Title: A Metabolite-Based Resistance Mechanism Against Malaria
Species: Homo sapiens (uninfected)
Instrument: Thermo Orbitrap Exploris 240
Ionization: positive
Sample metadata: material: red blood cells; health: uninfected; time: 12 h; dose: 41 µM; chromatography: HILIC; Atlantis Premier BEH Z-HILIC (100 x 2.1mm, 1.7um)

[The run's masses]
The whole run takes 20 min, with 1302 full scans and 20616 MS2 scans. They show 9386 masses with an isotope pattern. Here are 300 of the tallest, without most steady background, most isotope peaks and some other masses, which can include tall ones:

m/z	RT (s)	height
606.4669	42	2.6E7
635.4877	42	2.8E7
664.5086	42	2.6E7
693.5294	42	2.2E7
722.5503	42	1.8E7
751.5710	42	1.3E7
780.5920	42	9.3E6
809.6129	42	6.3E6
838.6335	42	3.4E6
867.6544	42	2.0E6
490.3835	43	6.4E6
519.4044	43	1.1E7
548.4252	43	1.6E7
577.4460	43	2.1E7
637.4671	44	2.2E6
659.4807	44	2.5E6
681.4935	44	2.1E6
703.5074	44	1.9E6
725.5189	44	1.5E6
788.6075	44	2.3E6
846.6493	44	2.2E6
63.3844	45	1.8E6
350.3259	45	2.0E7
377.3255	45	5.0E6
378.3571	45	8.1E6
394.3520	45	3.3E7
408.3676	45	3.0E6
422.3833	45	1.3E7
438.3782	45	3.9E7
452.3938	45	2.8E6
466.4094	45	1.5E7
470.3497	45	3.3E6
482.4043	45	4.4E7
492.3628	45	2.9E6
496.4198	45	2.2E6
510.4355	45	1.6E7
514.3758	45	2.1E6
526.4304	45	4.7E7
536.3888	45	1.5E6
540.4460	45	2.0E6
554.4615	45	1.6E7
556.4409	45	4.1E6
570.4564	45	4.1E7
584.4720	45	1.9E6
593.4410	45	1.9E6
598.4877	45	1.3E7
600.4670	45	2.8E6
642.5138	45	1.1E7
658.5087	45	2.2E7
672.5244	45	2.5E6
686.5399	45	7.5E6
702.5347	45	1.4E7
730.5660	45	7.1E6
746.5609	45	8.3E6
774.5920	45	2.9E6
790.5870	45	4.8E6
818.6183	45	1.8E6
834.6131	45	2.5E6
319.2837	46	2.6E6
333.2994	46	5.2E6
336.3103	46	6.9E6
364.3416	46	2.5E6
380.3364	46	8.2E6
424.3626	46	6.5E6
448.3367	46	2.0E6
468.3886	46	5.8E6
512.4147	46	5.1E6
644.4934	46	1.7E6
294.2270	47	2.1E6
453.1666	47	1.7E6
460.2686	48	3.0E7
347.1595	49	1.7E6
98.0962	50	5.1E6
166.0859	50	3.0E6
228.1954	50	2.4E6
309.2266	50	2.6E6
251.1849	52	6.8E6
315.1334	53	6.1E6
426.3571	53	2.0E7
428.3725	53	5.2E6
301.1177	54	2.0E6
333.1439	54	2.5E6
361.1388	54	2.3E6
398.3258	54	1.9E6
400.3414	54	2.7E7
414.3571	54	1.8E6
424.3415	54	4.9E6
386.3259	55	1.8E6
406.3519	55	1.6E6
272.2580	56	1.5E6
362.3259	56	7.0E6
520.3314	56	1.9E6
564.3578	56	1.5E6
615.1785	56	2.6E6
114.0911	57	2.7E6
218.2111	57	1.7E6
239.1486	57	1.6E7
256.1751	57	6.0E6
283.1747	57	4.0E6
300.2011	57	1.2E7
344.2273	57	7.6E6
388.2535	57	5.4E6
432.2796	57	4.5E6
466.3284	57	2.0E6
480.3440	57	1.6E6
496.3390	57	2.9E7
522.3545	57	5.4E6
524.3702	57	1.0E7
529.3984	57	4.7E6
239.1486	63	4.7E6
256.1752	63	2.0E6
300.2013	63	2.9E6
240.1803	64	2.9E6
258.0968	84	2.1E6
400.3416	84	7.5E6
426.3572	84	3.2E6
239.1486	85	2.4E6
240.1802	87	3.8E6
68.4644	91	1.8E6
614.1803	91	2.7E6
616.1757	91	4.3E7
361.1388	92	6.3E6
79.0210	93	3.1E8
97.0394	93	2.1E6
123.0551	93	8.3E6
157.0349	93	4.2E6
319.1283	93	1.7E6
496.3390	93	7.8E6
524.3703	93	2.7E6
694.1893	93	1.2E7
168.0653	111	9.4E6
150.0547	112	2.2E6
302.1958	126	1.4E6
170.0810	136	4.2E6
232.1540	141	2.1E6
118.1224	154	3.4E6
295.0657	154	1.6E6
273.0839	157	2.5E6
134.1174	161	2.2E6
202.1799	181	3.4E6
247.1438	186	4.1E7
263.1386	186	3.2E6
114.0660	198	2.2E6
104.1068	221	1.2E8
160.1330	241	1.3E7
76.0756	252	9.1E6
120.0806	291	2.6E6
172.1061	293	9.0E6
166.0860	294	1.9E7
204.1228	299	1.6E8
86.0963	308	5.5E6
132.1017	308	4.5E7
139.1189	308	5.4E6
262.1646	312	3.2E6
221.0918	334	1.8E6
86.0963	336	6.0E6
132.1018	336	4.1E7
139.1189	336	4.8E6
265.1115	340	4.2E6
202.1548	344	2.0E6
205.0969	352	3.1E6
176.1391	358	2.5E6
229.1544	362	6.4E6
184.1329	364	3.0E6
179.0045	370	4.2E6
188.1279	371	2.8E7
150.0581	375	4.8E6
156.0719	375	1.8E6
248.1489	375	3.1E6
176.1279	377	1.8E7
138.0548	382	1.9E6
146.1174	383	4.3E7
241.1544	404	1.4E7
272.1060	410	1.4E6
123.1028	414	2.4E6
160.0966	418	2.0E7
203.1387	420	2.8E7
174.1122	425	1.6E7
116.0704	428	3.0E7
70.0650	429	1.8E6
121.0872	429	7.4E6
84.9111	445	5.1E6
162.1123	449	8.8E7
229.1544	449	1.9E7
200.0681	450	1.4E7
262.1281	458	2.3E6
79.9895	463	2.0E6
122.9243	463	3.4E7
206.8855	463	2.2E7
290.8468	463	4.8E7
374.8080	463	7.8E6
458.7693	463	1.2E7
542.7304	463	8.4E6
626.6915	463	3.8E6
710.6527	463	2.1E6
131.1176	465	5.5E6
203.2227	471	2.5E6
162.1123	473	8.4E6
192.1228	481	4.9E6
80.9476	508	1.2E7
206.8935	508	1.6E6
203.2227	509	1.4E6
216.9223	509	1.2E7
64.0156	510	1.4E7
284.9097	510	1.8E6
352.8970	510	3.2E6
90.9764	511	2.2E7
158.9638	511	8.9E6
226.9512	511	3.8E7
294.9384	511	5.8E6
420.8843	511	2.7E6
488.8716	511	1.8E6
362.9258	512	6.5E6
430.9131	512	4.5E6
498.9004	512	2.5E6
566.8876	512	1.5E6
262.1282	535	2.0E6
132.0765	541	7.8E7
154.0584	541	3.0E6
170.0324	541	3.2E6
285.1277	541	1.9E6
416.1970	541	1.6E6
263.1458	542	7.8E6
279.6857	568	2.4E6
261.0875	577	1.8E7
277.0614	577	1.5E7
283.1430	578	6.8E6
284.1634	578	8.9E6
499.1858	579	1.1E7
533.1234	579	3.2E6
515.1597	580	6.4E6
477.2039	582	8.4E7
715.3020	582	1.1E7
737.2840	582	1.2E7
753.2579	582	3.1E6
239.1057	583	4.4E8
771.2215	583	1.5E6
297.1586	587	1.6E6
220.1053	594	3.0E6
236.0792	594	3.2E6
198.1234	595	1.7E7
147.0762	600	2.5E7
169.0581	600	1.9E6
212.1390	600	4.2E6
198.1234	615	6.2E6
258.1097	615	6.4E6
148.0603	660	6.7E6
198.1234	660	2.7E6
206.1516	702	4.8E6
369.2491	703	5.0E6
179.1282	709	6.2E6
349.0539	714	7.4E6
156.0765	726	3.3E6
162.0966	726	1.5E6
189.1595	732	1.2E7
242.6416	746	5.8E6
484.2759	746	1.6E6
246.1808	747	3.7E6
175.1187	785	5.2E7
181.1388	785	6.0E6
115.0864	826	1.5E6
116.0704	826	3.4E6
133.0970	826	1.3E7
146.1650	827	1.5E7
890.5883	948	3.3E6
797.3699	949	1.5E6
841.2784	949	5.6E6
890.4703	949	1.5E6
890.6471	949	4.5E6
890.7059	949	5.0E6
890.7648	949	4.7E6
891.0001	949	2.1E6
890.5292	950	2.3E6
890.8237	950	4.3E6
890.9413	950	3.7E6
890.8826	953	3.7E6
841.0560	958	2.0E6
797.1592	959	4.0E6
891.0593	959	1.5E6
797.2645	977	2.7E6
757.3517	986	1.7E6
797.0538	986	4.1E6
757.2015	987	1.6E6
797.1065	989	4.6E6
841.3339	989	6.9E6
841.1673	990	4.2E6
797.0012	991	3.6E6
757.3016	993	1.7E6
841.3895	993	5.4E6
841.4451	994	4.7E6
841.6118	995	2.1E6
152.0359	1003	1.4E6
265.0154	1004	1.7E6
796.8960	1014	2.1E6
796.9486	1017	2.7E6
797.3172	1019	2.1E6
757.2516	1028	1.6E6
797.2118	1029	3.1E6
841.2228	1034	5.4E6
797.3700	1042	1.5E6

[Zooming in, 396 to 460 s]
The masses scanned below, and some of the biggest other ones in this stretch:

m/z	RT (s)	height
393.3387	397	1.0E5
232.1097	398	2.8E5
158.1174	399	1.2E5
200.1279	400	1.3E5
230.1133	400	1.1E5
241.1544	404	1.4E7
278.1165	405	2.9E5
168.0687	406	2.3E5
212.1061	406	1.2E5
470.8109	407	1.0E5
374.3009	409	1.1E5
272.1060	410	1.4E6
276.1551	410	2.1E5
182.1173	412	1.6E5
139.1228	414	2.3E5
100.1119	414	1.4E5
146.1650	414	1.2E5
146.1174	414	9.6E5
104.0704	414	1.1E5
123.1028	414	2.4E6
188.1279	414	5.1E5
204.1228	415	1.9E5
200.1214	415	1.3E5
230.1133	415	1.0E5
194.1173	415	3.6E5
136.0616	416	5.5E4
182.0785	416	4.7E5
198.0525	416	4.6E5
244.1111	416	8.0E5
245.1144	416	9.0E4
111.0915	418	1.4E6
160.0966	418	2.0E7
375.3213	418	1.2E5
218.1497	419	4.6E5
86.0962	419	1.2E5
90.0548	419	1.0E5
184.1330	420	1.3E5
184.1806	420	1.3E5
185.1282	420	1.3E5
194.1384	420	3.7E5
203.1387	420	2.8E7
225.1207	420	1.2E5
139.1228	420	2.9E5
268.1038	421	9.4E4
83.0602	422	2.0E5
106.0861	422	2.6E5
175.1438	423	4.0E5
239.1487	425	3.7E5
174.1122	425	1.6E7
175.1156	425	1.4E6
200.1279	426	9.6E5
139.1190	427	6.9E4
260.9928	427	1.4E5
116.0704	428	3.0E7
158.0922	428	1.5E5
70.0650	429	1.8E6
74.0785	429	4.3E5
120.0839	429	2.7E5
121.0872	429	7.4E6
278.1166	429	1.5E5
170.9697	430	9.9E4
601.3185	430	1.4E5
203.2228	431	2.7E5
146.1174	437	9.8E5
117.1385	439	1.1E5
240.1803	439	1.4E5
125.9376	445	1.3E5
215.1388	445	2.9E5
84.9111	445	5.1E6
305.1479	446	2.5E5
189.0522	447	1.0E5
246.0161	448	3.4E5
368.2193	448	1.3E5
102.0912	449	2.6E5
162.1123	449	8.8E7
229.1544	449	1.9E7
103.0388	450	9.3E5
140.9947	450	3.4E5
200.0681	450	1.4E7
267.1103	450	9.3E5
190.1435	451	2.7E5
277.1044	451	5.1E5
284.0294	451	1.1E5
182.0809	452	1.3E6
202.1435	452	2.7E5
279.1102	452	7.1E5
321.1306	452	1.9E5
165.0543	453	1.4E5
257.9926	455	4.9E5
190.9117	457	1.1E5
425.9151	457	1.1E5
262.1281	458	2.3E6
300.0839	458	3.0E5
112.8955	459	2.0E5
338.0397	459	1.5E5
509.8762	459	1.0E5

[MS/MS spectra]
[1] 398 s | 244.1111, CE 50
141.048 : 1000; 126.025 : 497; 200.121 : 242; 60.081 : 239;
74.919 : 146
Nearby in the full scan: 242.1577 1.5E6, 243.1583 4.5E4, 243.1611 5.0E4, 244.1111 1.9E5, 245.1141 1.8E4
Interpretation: Ion formula C10H18N3O2S+; adduct and structure open.
Peak formulas, by exact mass:
- 60.081 C3H10N+
- 126.025 C5H6N2S+•
- 141.048 C6H9N2S+
- 200.121 C9H18N3S+ (CO2 lost)

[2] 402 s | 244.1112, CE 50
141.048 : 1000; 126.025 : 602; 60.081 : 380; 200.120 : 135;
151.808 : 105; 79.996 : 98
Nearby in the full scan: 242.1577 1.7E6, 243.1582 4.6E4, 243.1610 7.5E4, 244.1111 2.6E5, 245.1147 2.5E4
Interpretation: Ion formula C10H18N3O2S+; adduct and structure open.
Peak formulas, by exact mass:
- 60.081 C3H10N+
- 126.025 C5H6N2S+•
- 141.048 C6H9N2S+

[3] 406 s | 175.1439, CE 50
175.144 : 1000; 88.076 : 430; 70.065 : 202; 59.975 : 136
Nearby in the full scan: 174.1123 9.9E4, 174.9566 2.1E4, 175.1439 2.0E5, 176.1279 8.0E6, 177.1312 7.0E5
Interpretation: Ion formula C8H19N2O2+; adduct and structure open.
Peak formulas, by exact mass:
- 70.065 C4H8N+
- 88.076 C4H10NO+ (C4H9NO lost)
- 175.144 C8H19N2O2+ (precursor)

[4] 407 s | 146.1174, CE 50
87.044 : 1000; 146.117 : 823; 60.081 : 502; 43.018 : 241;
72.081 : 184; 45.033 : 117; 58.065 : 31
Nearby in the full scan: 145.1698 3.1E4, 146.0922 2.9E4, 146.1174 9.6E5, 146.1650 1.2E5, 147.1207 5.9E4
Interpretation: Ion formula C7H16NO2+; adduct and structure open.
Peak formulas, by exact mass:
- 43.018 C2H3O+
- 45.033 C2H5O+
- 60.081 C3H10N+ (C4H6O2 lost)
- 72.081 C4H10N+ (C3H6O2 lost)
- 87.044 C4H7O2+ (C3H9N lost)
- 146.117 C7H16NO2+ (precursor)

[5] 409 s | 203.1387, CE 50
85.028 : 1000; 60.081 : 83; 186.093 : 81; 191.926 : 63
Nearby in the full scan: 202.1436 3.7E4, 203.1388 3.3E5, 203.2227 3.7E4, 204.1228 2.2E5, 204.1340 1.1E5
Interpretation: Ion formula C9H19N2O3+; adduct and structure open.
Peak formulas, by exact mass:
- 60.081 C3H10N+
- 85.028 C4H5O2+

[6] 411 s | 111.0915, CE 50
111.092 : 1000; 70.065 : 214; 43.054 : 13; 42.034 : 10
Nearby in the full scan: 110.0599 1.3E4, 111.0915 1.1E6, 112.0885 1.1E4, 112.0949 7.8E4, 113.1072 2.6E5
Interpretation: Ion formula C6H11N2+; adduct and structure open.
Peak formulas, by exact mass:
- 42.034 C2H4N+ (C4H7N lost)
- 43.054 C3H7+ (C3H4N2 lost)
- 70.065 C4H8N+ (C2H3N lost)
- 111.092 C6H11N2+ (precursor)

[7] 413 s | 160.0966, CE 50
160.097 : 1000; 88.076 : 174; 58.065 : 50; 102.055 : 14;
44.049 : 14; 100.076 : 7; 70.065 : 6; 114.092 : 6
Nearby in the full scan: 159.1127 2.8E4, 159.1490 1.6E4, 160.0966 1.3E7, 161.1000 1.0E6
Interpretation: [M+H]+ of C7H13NO3, probably Betonicine, C[N+]1(C)CC(O)CC1C(=O)[O-].
Peak formulas, by exact mass:
- 44.049 C2H6N+
- 58.065 C3H8N+ dimethyliminium
- 88.076 C4H10NO+ (C3H4O2 lost)
- 100.076 C5H10NO+ (C2H4O2 lost)
- 102.055 C4H8NO2+ (C3H6O lost)
- 160.097 C7H14NO3+ (precursor)
Chance of each structure:
- Betonicine, C[N+]1(C)CC(O)CC1C(=O)[O-] as [M+H]+: 86%
- 4-methyl-1,4-oxazepane-6-carboxylic acid, CN1CCOCC(C(=O)O)C1 as [M+H]+: 5%
- 4-hydroxy-1,1-dimethyl-3-pyrrolidin-1-iumcarboxylic acid, C[N+]1(C)CC(O)C(C(=O)O)C1 as [M]+: 4%
- something else: 5%

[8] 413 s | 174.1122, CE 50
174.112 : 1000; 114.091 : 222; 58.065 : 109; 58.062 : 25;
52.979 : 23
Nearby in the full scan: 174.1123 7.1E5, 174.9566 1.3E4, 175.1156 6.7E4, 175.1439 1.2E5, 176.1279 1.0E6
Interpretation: Likely formula C8H15NO3 ([M+H]+, ion C8H16NO3+).
Peak formulas, by exact mass:
- 58.065 C3H8N+
- 114.091 C6H12NO+ (C2H4O2 lost)
- 174.112 C8H16NO3+ (precursor)
Chance of each structure for C8H15NO3 [M+H]+:
- 6-Acetamidohexanoic acid, CC(=O)NCCCCCC(=O)O: 37%
- something else: 63%

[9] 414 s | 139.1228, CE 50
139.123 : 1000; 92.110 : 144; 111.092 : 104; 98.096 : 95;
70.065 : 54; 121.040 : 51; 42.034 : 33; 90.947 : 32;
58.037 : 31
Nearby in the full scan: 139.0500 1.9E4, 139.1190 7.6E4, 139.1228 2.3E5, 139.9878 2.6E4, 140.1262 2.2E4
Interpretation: Ion formula C8H15N2+; adduct and structure open.
Peak formulas, by exact mass:
- 42.034 C2H4N+ (C6H11N lost)
- 70.065 C4H8N+ (C4H7N lost)
- 98.096 C6H12N+ (C2H3N lost)
- 111.092 C6H11N2+ (C2H4 lost)
- 139.123 C8H15N2+ (precursor)

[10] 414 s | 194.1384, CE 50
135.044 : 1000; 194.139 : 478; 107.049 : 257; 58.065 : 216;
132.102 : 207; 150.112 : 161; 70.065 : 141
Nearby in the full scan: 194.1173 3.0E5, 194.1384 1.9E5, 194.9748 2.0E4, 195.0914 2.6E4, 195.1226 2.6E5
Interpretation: Ion formula C8H20NO4+; adduct and structure open. The spectrum may be mixed.

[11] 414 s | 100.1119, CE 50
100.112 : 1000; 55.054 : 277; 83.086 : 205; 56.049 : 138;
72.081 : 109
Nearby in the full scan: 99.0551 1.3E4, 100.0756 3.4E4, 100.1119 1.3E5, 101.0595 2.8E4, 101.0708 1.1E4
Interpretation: Tentatively Cyclohexylamine, NC1CCCCC1 (C6H13N, [M+H]+).
Peak formulas, by exact mass:
- 55.054 C4H7+ (C2H7N lost)
- 56.049 C3H6N+ (C3H8 lost)
- 72.081 C4H10N+ (C2H4 lost)
- 83.086 C6H11+ (NH3 lost)
- 100.112 C6H14N+ (precursor)
Chance of each structure for C6H13N [M+H]+:
- Cyclohexylamine, NC1CCCCC1: 59%
- something else: 41%

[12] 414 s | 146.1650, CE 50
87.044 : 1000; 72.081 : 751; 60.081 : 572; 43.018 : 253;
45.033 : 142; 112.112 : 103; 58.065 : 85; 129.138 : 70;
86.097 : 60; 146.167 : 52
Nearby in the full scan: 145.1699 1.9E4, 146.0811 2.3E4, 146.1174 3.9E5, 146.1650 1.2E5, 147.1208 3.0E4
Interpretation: Ion formula C7H20N3+; adduct and structure open. The spectrum may be mixed.

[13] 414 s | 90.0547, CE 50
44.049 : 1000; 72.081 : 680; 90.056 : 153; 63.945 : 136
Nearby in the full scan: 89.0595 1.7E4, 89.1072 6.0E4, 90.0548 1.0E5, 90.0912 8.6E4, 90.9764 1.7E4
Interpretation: Likely formula C3H7NO2 ([M+H]+, ion C3H8NO2+).
Peak formulas, by exact mass:
- 44.049 C2H6N+ (CH2O2 lost)
- 90.056 C3H8NO2+ (precursor)
Chance of each structure for C3H7NO2 [M+H]+:
- Sarcosine, CNCC(=O)O: 14%
- something else: 86%

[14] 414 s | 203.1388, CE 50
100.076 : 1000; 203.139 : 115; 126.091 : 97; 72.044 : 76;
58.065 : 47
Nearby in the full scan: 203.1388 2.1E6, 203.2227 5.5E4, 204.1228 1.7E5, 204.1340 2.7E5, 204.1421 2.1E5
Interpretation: Tentatively N-Acetylisoputreanine, CC(=O)NCCCNCCCC(=O)O (C9H18N2O3, [M+H]+).
Peak formulas, by exact mass:
- 58.065 C3H8N+
- 72.044 C3H6NO+
- 100.076 C5H10NO+
- 126.091 C7H12NO+ (C2H7NO2 lost)
- 203.139 C9H19N2O3+ (precursor)
Chance of each structure for C9H18N2O3 [M+H]+:
- N-Acetylisoputreanine, CC(=O)NCCCNCCCC(=O)O: 68%
- something else: 32%

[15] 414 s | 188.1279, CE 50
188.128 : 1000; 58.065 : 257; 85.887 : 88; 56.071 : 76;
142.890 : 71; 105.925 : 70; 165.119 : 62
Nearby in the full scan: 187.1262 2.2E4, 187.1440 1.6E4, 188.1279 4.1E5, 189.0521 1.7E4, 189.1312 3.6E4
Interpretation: Ion formula probably C9H18NO3+.

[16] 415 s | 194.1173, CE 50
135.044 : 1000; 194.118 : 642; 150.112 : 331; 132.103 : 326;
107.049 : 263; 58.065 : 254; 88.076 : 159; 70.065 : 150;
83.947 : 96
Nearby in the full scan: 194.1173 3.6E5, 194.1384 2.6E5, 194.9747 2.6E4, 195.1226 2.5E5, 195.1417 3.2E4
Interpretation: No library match. No formula scored well. Neutral losses: C3H9N to 135.044. Fragments with one fitting formula: 107.049 C7H7O+, 88.076 C4H10NO+, 70.065 C4H8N+, 58.065 C3H8N+. Commonly read as 70.065 (proline immonium), though other structures fit.

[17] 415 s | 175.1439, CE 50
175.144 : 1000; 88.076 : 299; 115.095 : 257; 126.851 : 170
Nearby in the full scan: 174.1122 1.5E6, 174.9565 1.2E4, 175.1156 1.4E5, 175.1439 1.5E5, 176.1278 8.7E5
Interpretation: Ion formula C8H19N2O2+; adduct and structure open. The spectrum may be mixed.

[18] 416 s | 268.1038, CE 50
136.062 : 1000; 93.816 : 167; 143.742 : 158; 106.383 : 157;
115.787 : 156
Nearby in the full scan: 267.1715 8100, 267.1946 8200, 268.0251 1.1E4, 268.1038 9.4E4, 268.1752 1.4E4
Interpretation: Ion formula C10H14N5O4+; adduct and structure open. This scan alone may not settle the call.
Peak formulas, by exact mass:
- 136.062 C5H6N5+
Chance of each structure for C10H13N5O4 [M+H]+:
- 2-(hydroxymethyl)-5-(2-imino-1H-purin-9-yl)oxolane-3,4-diol, N=c1nc2c(c[nH]1)ncn2C1OC(CO)C(O)C1O: 16%
- Adenosine, Nc1ncnc2c1ncn2C1OC(CO)C(O)C1O: 5%
- 2-(6-aminopurin-9-yl)oxane-3,4,5-triol, Nc1ncnc2c1ncn2C1OCC(O)C(O)C1O: 5%
- something else: 74%

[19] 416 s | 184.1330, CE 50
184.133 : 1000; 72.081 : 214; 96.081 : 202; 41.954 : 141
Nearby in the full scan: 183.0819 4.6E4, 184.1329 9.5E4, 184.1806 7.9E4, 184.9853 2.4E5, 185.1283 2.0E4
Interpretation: Likely formula C10H17NO2 ([M+H]+, ion C10H18NO2+).
Peak formulas, by exact mass:
- 72.081 C4H10N+
- 96.081 C6H10N+ (C4H8O2 lost)
- 184.133 C10H18NO2+ (precursor)
Chance of each structure for C10H17NO2 [M+H]+:
- 2-(3,4-dihydro-2H-pyran-2-yl)-5,5-dimethyl-1,3-oxazolidine, CC1(C)CNC(C2CCC=CO2)O1: 13%
- something else: 87%

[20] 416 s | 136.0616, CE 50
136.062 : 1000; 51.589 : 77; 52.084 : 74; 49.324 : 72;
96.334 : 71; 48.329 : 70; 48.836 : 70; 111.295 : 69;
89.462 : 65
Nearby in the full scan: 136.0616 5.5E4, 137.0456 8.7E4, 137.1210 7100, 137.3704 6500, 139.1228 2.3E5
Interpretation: Ion formula C5H6N5+; adduct and structure open. This scan alone may not settle the call.

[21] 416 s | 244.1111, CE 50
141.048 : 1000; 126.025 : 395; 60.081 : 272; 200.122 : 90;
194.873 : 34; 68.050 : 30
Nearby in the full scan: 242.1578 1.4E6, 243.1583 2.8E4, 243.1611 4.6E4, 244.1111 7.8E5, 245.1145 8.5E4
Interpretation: [M+H]+ of C10H17N3O2S, probably S-methyl-ergothioneine, CSc1ncc(CC(C(=O)[O-])[N+](C)(C)C)[nH]1.
Peak formulas, by exact mass:
- 60.081 C3H10N+ protonated trimethylamine
- 126.025 C5H6N2S+•
- 141.048 C6H9N2S+
- 200.122 C9H18N3S+ (CO2 lost)
Chance of each structure for C10H17N3O2S [M+H]+:
- S-methyl-ergothioneine, CSc1ncc(CC(C(=O)[O-])[N+](C)(C)C)[nH]1: 81%
- something else: 19%

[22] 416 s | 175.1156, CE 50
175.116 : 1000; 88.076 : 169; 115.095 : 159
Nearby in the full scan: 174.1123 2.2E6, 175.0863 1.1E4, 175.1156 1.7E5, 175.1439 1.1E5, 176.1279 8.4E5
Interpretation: Ion formula C8H16NO3+; adduct and structure open. The selected precursor is its M+1 isotope peak.

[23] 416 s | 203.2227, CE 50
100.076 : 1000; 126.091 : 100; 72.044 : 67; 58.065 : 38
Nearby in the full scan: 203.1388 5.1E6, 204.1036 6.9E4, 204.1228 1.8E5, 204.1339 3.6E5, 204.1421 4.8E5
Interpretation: Ion formula probably C10H27N4+. The spectrum may be mixed.

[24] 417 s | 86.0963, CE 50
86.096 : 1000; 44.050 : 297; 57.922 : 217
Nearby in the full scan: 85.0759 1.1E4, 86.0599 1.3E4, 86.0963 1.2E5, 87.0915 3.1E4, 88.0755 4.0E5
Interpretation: Likely formula C5H11N ([M+H]+, ion C5H12N+). This scan alone may not settle the call.
Peak formulas, by exact mass:
- 44.050 C2H6N+ (C3H6 lost)
- 86.096 C5H12N+ (precursor)
Chance of each structure for C5H11N [M+H]+:
- Piperidine, C1CCNCC1: 31%
- something else: 69%

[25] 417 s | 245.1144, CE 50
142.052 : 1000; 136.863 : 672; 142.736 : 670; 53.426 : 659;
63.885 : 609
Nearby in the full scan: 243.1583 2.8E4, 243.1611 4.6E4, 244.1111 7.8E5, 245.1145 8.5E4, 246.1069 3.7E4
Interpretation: Ion formula probably C10H18N3O2S+. The selected precursor is its M+1 isotope peak.

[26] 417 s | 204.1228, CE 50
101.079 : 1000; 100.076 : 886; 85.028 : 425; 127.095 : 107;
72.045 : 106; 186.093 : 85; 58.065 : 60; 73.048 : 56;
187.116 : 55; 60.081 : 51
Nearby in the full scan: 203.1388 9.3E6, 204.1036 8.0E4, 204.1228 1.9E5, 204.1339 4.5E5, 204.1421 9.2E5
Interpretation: Ion formula C9H18NO4+; adduct and structure open. The spectrum may be mixed.
Peak formulas, by exact mass:
- 58.065 C3H8N+
- 60.081 C3H10N+
- 72.045 C3H6NO+
- 85.028 C4H5O2+
- 100.076 C5H10NO+

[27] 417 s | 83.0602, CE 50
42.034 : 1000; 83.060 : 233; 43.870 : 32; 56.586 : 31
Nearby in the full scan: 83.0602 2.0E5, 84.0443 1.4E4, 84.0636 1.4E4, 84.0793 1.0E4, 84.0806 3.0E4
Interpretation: Ion formula C4H7N2+; adduct and structure open. This scan alone may not settle the call.
Peak formulas, by exact mass:
- 42.034 C2H4N+ (C2H3N lost)
- 83.060 C4H7N2+ (precursor)

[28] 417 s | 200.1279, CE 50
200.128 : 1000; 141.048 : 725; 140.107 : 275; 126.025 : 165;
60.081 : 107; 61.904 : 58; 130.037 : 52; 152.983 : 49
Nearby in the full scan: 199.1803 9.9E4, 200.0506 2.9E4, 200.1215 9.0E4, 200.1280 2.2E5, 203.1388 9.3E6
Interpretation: Ion formula C10H18NO3+; adduct and structure open. This scan alone may not settle the call.

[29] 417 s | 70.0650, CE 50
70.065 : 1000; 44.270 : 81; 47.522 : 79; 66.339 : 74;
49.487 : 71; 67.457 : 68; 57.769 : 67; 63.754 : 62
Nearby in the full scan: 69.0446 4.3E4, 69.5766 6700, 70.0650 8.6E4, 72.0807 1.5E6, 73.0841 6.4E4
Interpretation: Ion formula C4H8N+; adduct and structure open. This scan alone may not settle the call.

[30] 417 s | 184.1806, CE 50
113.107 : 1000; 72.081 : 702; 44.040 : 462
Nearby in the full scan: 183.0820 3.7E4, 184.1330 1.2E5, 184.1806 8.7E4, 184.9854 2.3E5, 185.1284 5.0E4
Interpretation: Likely formula C10H21N3 ([M+H]+, ion C10H22N3+). The spectrum may be mixed.
Peak formulas, by exact mass:
- 72.081 C4H10N+
- 113.107 C6H13N2+ (C4H9N lost)

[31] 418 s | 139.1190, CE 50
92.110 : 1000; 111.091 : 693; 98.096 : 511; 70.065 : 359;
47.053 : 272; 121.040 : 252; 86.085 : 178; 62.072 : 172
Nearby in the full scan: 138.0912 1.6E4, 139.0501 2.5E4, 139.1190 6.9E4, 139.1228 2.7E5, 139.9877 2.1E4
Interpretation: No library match. No formula scored well. The spectrum may be mixed.

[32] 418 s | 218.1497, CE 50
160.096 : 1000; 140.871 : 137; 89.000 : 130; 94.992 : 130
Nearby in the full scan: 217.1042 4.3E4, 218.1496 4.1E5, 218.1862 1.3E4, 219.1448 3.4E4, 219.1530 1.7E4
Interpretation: Ion formula probably C9H20N3O3+. This scan alone may not settle the call.
Peak formulas, by exact mass:
- 160.096 C7H14NO3+ (C2H6N2 lost)

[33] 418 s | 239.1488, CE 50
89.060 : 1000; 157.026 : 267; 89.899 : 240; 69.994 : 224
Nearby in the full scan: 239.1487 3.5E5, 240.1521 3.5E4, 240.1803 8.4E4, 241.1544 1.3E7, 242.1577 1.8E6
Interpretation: Ion formula probably C10H23O6+.
Peak formulas, by exact mass:
- 89.060 C4H9O2+
Chance of each structure for C10H22O6 [M+H]+:
- pentaethylene glycol, OCCOCCOCCOCCOCCO: 48%
- something else: 52%

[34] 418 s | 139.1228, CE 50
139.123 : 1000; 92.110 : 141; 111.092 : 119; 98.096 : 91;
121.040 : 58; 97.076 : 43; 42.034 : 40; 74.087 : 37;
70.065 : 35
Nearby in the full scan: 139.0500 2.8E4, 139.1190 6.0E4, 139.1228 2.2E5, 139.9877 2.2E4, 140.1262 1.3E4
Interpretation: Ion formula C8H15N2+; adduct and structure open.
Peak formulas, by exact mass:
- 42.034 C2H4N+ (C6H11N lost)
- 70.065 C4H8N+ (C4H7N lost)
- 97.076 C5H9N2+ (C3H6 lost)
- 98.096 C6H12N+ (C2H3N lost)
- 111.092 C6H11N2+ (C2H4 lost)
- 139.123 C8H15N2+ (precursor)

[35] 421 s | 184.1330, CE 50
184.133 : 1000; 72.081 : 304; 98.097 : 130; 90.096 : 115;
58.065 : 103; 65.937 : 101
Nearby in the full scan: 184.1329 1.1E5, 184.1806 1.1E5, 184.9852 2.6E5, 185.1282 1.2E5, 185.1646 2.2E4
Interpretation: Ion formula C10H18NO2+; adduct and structure open.
Peak formulas, by exact mass:
- 58.065 C3H8N+
- 72.081 C4H10N+
- 98.097 C6H12N+ (C4H6O2 lost)
- 184.133 C10H18NO2+ (precursor)

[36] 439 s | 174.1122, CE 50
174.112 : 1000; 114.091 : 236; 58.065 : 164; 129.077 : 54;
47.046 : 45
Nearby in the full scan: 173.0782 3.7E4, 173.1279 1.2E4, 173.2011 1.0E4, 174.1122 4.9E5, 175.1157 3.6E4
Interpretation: Ion formula C8H16NO3+; adduct and structure open.
Peak formulas, by exact mass:
- 58.065 C3H8N+
- 114.091 C6H12NO+ (C2H4O2 lost)
- 174.112 C8H16NO3+ (precursor)
Chance of each structure for C8H16NO3 [M]+:
- (4,4-dimethylmorpholin-4-ium-2-yl) acetate, CC(=O)OC1C[N+](C)(C)CCO1: 13%
- COC(=O)C1CC(O)C[N+]1(C)C (in silico): 3%
- something else: 84%

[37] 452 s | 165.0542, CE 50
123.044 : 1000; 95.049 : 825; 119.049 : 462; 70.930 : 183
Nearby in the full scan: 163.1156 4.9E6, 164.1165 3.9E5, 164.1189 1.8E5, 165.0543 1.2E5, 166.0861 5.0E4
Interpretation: Ion formula C9H9O3+; adduct and structure open.
Peak formulas, by exact mass:
- 95.049 C6H7O+ (C3H2O2 lost)
- 119.049 C8H7O+ (CH2O2 lost)
- 123.044 C7H7O2+ (C2H2O lost)

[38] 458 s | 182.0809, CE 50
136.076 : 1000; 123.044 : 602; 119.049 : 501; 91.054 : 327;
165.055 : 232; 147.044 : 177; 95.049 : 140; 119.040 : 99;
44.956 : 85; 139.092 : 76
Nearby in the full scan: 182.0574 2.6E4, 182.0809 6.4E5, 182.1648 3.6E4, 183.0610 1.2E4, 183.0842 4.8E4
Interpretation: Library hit: Tyrosine; C9H11NO3; [M+H]+; NC(Cc1ccc(O)cc1)C(=O)O.
Peak formulas, by exact mass:
- 91.054 C7H7+ (C2H5NO3 lost)
- 95.049 C6H7O+ (C3H5NO2 lost)
- 119.049 C8H7O+ (CH5NO2 lost)
- 123.044 C7H7O2+ (C2H5NO lost)
- 136.076 C8H10NO+ (CH2O2 lost)
- 147.044 C9H7O2+ (H2O + NH3 lost)
- 165.055 C9H9O3+ (NH3 lost)

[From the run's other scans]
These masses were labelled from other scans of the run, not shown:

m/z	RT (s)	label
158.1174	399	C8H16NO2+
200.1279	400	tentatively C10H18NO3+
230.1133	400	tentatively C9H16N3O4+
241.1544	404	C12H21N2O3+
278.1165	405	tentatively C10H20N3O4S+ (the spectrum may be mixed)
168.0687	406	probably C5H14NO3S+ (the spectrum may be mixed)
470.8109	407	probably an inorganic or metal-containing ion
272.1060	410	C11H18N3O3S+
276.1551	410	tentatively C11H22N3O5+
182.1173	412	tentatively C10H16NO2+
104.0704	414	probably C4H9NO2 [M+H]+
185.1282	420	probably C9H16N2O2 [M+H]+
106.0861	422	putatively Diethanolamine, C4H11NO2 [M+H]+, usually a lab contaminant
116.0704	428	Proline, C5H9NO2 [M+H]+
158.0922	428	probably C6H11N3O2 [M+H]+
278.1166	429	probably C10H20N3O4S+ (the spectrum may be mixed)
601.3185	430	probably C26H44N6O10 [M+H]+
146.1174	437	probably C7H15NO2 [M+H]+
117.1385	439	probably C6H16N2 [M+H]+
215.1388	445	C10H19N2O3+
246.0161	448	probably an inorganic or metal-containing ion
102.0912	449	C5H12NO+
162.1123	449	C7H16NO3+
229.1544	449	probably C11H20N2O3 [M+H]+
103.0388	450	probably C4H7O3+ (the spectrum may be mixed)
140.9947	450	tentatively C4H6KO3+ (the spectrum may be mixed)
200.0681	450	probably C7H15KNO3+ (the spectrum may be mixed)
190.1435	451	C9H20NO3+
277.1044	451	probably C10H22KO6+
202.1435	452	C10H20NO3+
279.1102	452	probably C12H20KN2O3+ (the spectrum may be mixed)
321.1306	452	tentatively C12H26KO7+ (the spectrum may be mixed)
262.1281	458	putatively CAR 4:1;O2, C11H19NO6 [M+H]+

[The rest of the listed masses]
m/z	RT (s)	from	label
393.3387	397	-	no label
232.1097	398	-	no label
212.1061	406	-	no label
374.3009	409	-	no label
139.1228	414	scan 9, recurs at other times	C8H15N2+ (perhaps background, or a peak's tail)
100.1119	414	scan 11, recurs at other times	tentatively Cyclohexylamine, C6H13N [M+H]+, usually a lab contaminant (perhaps background, or a peak's tail)
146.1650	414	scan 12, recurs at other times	probably C7H20N3+ (the spectrum may be mixed) (perhaps background, or a peak's tail)
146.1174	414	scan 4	C7H16NO2+
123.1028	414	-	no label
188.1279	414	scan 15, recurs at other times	tentatively C9H18NO3+ (perhaps background, or a peak's tail)
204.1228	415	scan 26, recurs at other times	C9H18NO4+ (the spectrum may be mixed) (perhaps background, or a peak's tail)
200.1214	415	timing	probably an in-source fragment of the molecule that gives 244.1111 (likely S-methyl-ergothioneine)
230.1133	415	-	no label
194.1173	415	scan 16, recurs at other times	no label (perhaps background, or a peak's tail)
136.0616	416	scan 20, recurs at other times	probably C5H6N5+ (perhaps background, or a peak's tail)
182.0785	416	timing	probably [M+Na]+ of the molecule that gives 160.0966 (likely Betonicine)
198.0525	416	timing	probably [M+K]+ of the molecule that gives 160.0966 (likely Betonicine)
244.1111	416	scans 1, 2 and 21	likely S-methyl-ergothioneine, C10H17N3O2S [M+H]+
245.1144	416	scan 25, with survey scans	probably an isotope peak of 244.1111
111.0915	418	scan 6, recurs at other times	C6H11N2+ (perhaps background, or a peak's tail)
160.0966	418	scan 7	likely Betonicine, C7H13NO3 [M+H]+
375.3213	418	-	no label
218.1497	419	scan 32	tentatively C9H20N3O3+
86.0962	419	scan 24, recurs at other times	probably C5H11N [M+H]+ (perhaps background, or a peak's tail)
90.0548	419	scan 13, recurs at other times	probably C3H7NO2 [M+H]+ (perhaps background, or a peak's tail)
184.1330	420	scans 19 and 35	probably C10H17NO2 [M+H]+
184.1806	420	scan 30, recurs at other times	probably C10H21N3 [M+H]+ (the spectrum may be mixed) (perhaps background, or a peak's tail)
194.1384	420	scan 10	probably C8H20NO4+ (the spectrum may be mixed)
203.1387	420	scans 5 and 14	tentatively N-Acetylisoputreanine, C9H18N2O3 [M+H]+
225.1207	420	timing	probably [M+Na]+ of the molecule that gives 203.1387 (tentatively N-Acetylisoputreanine)
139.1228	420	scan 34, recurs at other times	C8H15N2+ (perhaps background, or a peak's tail)
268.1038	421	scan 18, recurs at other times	probably C10H14N5O4+ (perhaps background, or a peak's tail)
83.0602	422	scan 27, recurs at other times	probably C4H7N2+ (perhaps background, or a peak's tail)
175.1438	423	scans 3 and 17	C8H19N2O2+
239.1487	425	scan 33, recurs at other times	tentatively C10H23O6+ (perhaps background, or a peak's tail)
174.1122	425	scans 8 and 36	probably C8H15NO3 [M+H]+
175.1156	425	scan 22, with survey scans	probably an isotope peak of 174.1122
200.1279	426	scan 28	probably C10H18NO3+
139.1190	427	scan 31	no label
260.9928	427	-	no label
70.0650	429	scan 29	probably C4H8N+
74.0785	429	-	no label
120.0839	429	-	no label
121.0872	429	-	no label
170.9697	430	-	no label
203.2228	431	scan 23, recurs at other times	tentatively C10H27N4+ (the spectrum may be mixed) (perhaps background, or a peak's tail)
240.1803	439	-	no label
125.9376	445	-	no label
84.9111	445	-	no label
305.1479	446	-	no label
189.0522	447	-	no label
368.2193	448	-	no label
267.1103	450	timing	probably [M+K]+ of the molecule that gives 229.1544 (C11H20N2O3)
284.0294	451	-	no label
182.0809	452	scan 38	putatively Tyrosine, C9H11NO3 [M+H]+
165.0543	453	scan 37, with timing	probably [M+H-NH3]+ of the molecule that gives 182.0809 (putatively Tyrosine)
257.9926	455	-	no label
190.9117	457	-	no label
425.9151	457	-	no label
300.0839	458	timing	probably [M+K]+ of the molecule that gives 262.1281 (putatively CAR 4:1;O2)
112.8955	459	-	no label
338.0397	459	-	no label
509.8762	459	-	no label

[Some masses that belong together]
- At 416 s, 2 masses probably come from one molecule, likely S-methyl-ergothioneine (C10H17N3O2S): 244.1111 [M+H]+ and 200.1214 fragment.
- At 418 s, 3 masses probably come from one molecule, likely Betonicine (C7H13NO3): 160.0966 [M+H]+, 182.0785 [M+Na]+ and 198.0525 [M+K]+.
- At 420 s, 2 masses probably come from one molecule, tentatively N-Acetylisoputreanine (C9H18N2O3): 203.1387 [M+H]+ and 225.1207 [M+Na]+.
- At 449 s, 2 masses probably come from one molecule, C11H20N2O3: 229.1544 [M+H]+ and 267.1103 [M+K]+.
- At 452 s, 2 masses probably come from one molecule, putatively Tyrosine (C9H11NO3): 182.0809 [M+H]+ and 165.0543 [M+H-NH3]+.
- At 458 s, 2 masses probably come from one molecule, putatively CAR 4:1;O2 (C11H19NO6): 262.1281 [M+H]+ and 300.0839 [M+K]+.